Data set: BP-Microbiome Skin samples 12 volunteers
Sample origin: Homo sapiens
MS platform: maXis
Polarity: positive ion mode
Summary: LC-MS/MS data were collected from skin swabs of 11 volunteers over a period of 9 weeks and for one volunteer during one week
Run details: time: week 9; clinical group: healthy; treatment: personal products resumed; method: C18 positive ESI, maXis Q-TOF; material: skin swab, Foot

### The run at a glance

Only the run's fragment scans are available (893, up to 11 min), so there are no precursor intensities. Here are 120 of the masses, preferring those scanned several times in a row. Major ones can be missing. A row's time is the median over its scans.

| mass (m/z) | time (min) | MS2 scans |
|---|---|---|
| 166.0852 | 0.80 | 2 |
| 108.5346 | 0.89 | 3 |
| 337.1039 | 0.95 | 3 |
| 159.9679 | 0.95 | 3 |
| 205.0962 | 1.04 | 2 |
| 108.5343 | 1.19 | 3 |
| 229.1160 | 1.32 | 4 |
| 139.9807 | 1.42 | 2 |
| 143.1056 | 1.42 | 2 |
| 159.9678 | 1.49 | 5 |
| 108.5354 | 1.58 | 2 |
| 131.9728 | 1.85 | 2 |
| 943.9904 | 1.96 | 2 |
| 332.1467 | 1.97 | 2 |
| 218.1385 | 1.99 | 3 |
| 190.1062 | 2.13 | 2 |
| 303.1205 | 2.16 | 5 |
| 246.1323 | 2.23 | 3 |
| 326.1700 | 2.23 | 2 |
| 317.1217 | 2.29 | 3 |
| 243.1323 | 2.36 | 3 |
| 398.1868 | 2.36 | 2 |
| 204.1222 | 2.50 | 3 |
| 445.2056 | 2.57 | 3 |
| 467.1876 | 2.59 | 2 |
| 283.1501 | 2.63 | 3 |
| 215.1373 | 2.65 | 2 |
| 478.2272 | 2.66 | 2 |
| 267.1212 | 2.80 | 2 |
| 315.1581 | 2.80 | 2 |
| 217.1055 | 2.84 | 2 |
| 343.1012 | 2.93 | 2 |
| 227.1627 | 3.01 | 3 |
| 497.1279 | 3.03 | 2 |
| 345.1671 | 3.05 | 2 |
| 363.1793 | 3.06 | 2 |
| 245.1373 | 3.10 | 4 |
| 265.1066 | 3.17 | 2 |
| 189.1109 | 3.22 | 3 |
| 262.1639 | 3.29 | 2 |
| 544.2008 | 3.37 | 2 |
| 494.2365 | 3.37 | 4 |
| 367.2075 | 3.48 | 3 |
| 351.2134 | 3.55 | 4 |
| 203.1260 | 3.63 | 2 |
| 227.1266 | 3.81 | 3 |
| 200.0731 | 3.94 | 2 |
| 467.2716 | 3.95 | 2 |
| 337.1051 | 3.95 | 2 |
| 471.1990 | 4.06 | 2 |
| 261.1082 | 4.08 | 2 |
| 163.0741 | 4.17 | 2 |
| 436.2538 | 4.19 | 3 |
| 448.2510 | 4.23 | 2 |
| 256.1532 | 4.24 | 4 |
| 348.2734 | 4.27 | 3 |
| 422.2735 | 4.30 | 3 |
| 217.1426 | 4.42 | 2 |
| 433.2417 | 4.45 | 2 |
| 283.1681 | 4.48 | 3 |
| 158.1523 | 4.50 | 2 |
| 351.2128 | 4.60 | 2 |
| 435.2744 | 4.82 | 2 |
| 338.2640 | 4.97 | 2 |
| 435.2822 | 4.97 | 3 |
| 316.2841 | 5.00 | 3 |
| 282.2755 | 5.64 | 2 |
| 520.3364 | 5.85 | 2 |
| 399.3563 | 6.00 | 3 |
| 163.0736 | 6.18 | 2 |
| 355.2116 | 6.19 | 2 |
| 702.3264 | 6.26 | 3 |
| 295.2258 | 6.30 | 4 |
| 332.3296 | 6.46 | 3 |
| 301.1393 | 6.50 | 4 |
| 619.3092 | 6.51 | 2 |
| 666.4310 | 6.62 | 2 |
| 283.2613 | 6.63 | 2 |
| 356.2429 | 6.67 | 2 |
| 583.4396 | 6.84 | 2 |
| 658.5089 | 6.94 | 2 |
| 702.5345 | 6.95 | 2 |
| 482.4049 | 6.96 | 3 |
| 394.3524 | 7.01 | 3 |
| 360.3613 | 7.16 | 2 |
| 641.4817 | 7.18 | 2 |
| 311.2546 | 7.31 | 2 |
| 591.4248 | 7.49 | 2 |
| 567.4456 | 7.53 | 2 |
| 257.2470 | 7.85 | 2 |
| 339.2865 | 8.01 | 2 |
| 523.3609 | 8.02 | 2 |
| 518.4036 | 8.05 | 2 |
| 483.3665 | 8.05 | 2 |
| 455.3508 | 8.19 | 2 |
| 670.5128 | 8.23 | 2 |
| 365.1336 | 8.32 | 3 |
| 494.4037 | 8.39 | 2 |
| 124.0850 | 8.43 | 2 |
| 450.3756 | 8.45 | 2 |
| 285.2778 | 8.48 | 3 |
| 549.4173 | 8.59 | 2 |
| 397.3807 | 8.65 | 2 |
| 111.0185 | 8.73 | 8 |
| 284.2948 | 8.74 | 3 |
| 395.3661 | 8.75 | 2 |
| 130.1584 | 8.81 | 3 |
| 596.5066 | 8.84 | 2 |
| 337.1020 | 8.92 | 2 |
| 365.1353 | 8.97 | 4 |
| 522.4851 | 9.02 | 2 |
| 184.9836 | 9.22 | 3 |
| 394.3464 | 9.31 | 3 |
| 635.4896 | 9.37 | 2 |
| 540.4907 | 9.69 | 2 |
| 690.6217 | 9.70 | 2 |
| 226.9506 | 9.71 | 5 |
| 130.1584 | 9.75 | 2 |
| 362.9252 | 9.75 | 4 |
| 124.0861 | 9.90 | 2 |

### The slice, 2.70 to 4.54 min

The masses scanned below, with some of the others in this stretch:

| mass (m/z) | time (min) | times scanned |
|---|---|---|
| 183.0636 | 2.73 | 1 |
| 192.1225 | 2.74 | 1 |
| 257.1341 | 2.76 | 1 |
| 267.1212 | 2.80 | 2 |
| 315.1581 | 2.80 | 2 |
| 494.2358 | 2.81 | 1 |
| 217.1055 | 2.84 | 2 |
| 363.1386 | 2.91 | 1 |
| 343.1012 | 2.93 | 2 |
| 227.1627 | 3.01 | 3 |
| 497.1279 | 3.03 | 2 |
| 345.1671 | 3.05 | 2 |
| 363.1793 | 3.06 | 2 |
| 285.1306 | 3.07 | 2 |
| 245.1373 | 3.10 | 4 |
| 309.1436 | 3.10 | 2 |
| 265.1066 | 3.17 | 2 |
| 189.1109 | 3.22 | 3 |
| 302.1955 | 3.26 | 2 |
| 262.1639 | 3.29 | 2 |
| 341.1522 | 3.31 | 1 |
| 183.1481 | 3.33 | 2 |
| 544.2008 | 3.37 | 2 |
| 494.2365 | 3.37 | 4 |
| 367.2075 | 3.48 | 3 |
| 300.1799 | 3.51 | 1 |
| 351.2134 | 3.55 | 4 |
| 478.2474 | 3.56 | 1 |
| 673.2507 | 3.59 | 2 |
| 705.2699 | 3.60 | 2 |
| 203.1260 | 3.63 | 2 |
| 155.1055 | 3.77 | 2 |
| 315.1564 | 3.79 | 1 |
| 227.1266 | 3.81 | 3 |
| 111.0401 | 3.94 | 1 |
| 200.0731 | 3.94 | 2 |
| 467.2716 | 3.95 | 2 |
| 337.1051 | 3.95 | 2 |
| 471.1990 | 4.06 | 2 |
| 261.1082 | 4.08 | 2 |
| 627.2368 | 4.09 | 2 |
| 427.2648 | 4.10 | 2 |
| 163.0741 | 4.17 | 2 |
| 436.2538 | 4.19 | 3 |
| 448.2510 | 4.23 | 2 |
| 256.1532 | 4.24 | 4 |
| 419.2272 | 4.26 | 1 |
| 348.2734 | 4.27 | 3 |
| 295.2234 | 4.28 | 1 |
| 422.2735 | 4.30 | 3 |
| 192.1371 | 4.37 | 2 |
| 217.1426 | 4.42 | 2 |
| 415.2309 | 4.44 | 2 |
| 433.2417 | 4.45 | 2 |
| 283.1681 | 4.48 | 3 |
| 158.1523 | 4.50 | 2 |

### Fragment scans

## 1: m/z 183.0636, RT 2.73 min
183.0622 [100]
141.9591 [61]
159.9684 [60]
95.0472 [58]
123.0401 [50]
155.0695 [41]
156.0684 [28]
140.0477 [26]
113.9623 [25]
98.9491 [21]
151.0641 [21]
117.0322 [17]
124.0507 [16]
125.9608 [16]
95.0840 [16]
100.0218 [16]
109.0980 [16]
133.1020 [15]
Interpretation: Neutral losses: CO to 155.0695. No confident formula. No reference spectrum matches.

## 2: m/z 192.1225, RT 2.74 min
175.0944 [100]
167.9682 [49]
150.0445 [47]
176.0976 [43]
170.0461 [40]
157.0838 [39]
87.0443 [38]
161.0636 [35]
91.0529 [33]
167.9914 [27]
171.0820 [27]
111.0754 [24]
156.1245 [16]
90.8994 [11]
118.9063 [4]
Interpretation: Neutral losses: NH3 to 175.0944. Best ion formula, uncertain: C8H18NO4+. A better scan would help confirm this. Some main peaks are unassigned, so the spectrum may be mixed.

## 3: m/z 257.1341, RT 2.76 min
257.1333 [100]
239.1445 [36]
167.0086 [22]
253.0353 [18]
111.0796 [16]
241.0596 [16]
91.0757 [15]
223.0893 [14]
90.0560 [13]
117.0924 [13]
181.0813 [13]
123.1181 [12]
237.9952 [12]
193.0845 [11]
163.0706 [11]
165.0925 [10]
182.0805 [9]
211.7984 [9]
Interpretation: Fragments with one fitting formula: 123.1181 C9H15+, 91.0757 C4H11O2+, 90.0560 C3H8NO2+. No confident formula. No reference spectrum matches.

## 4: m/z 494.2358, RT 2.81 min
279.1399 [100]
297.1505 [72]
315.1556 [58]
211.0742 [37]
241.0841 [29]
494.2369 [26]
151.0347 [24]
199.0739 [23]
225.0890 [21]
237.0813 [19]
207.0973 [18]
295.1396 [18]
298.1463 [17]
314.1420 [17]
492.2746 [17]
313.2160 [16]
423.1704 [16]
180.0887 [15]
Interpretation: Best ion formula, uncertain: C25H36NO9+. A better scan would help confirm this.

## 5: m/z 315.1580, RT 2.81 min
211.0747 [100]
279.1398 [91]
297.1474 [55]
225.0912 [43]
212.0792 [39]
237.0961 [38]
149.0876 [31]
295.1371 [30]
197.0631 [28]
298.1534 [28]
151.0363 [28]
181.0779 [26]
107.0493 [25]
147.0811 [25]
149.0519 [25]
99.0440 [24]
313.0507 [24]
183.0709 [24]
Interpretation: Neutral losses: H2O to 297.1474. Best ion formula, uncertain: C19H23O4+. Some main peaks are unassigned, so the spectrum may be mixed.

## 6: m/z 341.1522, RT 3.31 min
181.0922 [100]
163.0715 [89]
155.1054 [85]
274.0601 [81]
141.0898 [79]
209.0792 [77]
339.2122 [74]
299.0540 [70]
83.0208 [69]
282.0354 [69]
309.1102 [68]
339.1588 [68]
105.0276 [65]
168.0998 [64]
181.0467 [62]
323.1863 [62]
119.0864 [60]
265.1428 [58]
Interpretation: Fragments with one fitting formula: 119.0864 C9H11+. No confident formula. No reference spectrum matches.

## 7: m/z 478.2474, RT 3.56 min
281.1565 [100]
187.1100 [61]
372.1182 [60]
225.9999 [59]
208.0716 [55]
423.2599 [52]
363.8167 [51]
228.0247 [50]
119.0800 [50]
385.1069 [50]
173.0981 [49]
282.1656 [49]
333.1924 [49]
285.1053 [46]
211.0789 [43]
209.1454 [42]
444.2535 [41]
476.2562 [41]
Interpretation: Fragments with one fitting formula: 119.0800 C4H11N2O2+. No confident formula. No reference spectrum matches.

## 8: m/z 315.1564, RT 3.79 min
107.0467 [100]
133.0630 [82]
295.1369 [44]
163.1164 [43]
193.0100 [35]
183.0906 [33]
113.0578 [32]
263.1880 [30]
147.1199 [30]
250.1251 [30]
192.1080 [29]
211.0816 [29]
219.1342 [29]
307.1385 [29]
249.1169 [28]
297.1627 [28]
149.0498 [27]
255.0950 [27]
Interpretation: Best ion formula, uncertain: C19H23O4+. A better scan would help confirm this. Some main peaks are unassigned, so the spectrum may be mixed.

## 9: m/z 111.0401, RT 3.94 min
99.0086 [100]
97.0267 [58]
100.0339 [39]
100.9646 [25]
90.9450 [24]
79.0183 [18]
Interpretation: No confident formula. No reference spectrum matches.

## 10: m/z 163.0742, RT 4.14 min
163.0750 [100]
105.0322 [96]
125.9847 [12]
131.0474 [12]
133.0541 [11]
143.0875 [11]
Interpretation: Neutral losses: CH4O to 131.0474. Best ion formula, uncertain: C10H11O2+. (p = 0.60).
Structure candidates for C10H10O2 [M+H]+, most likely first: Allyl benzoate, C=CCOC(=O)c1ccccc1 0.35; not listed 0.65

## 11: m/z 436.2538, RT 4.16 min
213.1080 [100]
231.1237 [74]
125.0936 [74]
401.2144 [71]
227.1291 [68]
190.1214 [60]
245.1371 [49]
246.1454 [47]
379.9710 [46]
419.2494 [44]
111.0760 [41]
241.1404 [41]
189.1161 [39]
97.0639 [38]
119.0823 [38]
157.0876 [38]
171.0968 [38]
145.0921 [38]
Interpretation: Neutral losses: H2O + NH3 to 401.2144. Ion formula C20H38NO9+; adduct and structure open. A better scan would help confirm this.

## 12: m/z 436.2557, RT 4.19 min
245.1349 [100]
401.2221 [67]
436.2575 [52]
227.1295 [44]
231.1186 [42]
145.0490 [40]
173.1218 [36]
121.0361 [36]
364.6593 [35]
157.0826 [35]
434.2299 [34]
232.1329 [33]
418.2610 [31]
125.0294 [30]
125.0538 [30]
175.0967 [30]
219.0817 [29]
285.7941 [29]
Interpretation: Ion formula C20H38NO9+; adduct and structure open. A better scan would help confirm this.

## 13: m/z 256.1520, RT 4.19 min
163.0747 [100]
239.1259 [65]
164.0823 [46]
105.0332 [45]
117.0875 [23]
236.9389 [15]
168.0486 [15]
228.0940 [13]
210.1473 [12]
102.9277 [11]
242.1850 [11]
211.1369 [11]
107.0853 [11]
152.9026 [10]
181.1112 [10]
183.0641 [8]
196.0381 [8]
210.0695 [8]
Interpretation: Neutral losses: NH3 to 239.1259, CH2O2 to 210.1473. C13H22NO4+; most likely C13H18O4 as [M+NH4]+. No structure assigned. (p = 0.83) Class: Benzene and substituted derivatives. A better scan would help confirm this.

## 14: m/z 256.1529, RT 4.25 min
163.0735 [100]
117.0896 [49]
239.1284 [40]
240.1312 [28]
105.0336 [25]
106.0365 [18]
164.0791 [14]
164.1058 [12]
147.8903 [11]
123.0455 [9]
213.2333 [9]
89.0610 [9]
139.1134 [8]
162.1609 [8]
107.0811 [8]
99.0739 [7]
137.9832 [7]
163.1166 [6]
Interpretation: Ion formula C13H22NO4+; adduct and structure open. A better scan would help confirm this. Some main peaks are unassigned, so the spectrum may be mixed.

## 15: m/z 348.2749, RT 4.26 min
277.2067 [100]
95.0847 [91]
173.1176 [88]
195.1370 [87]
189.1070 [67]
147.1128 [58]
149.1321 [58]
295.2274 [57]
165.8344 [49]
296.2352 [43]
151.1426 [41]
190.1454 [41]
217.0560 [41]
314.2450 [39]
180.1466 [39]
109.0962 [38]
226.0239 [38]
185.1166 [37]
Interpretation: Best ion formula, uncertain: C18H38NO5+. A better scan would help confirm this. Some main peaks are unassigned, so the spectrum may be mixed.

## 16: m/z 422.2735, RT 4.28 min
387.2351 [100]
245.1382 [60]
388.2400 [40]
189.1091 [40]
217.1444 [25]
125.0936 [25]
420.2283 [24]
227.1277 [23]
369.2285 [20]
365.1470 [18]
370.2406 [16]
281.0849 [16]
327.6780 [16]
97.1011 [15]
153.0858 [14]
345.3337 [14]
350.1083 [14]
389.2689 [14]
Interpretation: Neutral losses: H2O + NH3 to 387.2351. Fragments with one fitting formula: 97.1011 C7H13+. No confident formula. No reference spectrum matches.

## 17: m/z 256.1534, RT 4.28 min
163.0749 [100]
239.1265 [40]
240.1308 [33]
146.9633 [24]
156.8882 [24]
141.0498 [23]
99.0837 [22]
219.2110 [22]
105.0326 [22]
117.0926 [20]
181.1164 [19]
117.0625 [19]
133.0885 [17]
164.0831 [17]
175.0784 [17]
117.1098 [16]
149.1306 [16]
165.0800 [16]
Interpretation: Neutral losses: NH3 to 239.1265. Best ion formula, uncertain: C13H22NO4+. A better scan would help confirm this. Some main peaks are unassigned, so the spectrum may be mixed.

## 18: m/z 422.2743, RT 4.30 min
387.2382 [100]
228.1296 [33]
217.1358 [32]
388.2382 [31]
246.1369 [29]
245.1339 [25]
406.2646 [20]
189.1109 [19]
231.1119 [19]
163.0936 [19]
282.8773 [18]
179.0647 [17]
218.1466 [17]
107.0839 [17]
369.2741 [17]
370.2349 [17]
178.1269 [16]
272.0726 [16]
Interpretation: Neutral losses: H2O + NH3 to 387.2382. Best ion formula, uncertain: C21H38F2NO5+. A better scan would help confirm this.

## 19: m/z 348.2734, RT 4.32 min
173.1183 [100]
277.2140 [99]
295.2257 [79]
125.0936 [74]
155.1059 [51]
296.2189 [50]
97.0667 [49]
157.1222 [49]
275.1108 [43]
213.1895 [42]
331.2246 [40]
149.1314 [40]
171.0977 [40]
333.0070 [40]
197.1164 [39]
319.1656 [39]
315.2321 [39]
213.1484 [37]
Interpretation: Best ion formula, uncertain: C18H38NO5+. A better scan would help confirm this. Some main peaks are unassigned, so the spectrum may be mixed.

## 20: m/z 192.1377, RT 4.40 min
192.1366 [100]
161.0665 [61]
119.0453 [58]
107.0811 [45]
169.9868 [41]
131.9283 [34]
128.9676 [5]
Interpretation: Ion formula C12H18NO+; adduct and structure open. A better scan would help confirm this. Some main peaks are unassigned, so the spectrum may be mixed.

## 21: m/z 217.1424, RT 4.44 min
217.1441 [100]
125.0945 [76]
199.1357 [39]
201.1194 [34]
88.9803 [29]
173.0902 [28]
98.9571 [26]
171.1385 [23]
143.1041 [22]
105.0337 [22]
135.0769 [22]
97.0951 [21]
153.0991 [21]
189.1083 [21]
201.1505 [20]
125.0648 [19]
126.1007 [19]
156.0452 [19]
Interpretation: Ion formula C11H21O4+; adduct and structure open. A better scan would help confirm this. Some main peaks are unassigned, so the spectrum may be mixed.

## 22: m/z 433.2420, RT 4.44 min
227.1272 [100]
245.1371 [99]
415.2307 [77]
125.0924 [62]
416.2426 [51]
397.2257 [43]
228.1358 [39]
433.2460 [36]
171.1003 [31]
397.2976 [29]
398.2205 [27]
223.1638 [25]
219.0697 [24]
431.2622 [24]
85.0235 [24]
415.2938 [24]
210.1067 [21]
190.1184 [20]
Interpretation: Neutral losses: H2O to 415.2307. Ion formula C21H37O9+; adduct and structure open. A better scan would help confirm this.

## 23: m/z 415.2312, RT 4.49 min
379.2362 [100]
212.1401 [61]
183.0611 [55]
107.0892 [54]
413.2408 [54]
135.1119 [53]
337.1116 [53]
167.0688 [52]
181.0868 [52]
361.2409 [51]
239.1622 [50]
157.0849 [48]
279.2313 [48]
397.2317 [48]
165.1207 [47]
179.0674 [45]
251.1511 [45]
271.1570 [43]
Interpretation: Best ion formula, uncertain: C21H35O8+. Another ion of the same compound would help confirm this. Some main peaks are unassigned, so the spectrum may be mixed.

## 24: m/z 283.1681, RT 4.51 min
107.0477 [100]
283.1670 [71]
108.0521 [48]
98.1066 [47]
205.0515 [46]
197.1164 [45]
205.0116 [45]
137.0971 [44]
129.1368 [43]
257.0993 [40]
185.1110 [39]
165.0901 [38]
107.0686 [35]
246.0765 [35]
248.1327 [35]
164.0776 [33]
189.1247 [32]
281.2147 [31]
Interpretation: Best ion formula, uncertain: C19H23O2+. A better scan would help confirm this. Some main peaks are unassigned, so the spectrum may be mixed.

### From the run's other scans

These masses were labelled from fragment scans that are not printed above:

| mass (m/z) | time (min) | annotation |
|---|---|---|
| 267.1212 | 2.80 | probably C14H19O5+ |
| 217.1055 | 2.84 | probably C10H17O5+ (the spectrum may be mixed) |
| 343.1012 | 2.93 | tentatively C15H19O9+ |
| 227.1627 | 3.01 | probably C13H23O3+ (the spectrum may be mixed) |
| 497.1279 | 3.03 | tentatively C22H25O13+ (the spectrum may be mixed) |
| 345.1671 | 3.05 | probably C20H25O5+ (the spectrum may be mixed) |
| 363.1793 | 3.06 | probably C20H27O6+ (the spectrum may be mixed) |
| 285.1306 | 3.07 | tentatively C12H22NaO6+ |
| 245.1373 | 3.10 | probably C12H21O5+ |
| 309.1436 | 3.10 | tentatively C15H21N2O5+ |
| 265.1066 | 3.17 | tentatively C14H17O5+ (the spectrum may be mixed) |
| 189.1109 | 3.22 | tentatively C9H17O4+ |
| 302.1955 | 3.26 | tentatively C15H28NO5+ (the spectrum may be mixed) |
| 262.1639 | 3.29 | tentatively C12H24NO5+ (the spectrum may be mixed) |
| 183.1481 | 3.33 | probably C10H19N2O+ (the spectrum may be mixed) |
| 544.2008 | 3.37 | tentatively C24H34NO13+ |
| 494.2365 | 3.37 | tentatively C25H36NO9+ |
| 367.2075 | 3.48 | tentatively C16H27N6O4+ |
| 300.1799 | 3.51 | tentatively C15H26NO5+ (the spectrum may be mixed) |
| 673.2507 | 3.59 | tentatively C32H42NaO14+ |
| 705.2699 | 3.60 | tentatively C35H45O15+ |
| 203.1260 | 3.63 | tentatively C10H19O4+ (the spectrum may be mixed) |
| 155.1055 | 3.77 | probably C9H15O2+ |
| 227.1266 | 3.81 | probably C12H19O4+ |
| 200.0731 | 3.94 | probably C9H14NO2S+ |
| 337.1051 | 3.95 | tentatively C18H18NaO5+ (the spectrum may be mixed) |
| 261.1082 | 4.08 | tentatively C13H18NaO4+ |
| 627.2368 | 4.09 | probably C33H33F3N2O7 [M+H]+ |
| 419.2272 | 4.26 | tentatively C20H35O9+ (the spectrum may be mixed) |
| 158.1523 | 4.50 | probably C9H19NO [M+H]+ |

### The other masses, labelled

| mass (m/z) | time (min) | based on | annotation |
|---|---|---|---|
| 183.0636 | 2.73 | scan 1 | unknown |
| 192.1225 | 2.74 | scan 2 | tentatively C8H18NO4+ (the spectrum may be mixed) |
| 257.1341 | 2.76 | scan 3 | unknown |
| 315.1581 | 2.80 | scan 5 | tentatively C19H23O4+ (the spectrum may be mixed) |
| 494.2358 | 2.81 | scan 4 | tentatively C25H36NO9+ |
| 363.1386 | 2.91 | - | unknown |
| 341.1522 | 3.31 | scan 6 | unknown |
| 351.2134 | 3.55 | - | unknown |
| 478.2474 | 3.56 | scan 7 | unknown |
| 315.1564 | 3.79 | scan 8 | tentatively C19H23O4+ (the spectrum may be mixed) |
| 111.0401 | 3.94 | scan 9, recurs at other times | unknown (perhaps background, or a peak's tail) |
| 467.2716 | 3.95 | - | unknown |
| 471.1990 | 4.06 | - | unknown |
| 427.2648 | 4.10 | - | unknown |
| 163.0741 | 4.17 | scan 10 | tentatively C10H11O2+ |
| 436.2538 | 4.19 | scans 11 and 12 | probably C20H38NO9+ |
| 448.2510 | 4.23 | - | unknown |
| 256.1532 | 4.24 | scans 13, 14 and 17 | probably C13H18O4 [M+NH4]+ |
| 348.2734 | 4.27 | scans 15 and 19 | tentatively C18H38NO5+ (the spectrum may be mixed) |
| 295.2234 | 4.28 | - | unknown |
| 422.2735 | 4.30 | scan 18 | tentatively C21H38F2NO5+ |
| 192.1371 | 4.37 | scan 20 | probably C12H18NO+ (the spectrum may be mixed) |
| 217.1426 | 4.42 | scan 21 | probably C11H21O4+ (the spectrum may be mixed) |
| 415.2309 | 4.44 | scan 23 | tentatively C21H35O8+ (the spectrum may be mixed) |
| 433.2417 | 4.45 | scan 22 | probably C21H37O9+ |
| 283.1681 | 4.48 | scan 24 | tentatively C19H23O2+ (the spectrum may be mixed) |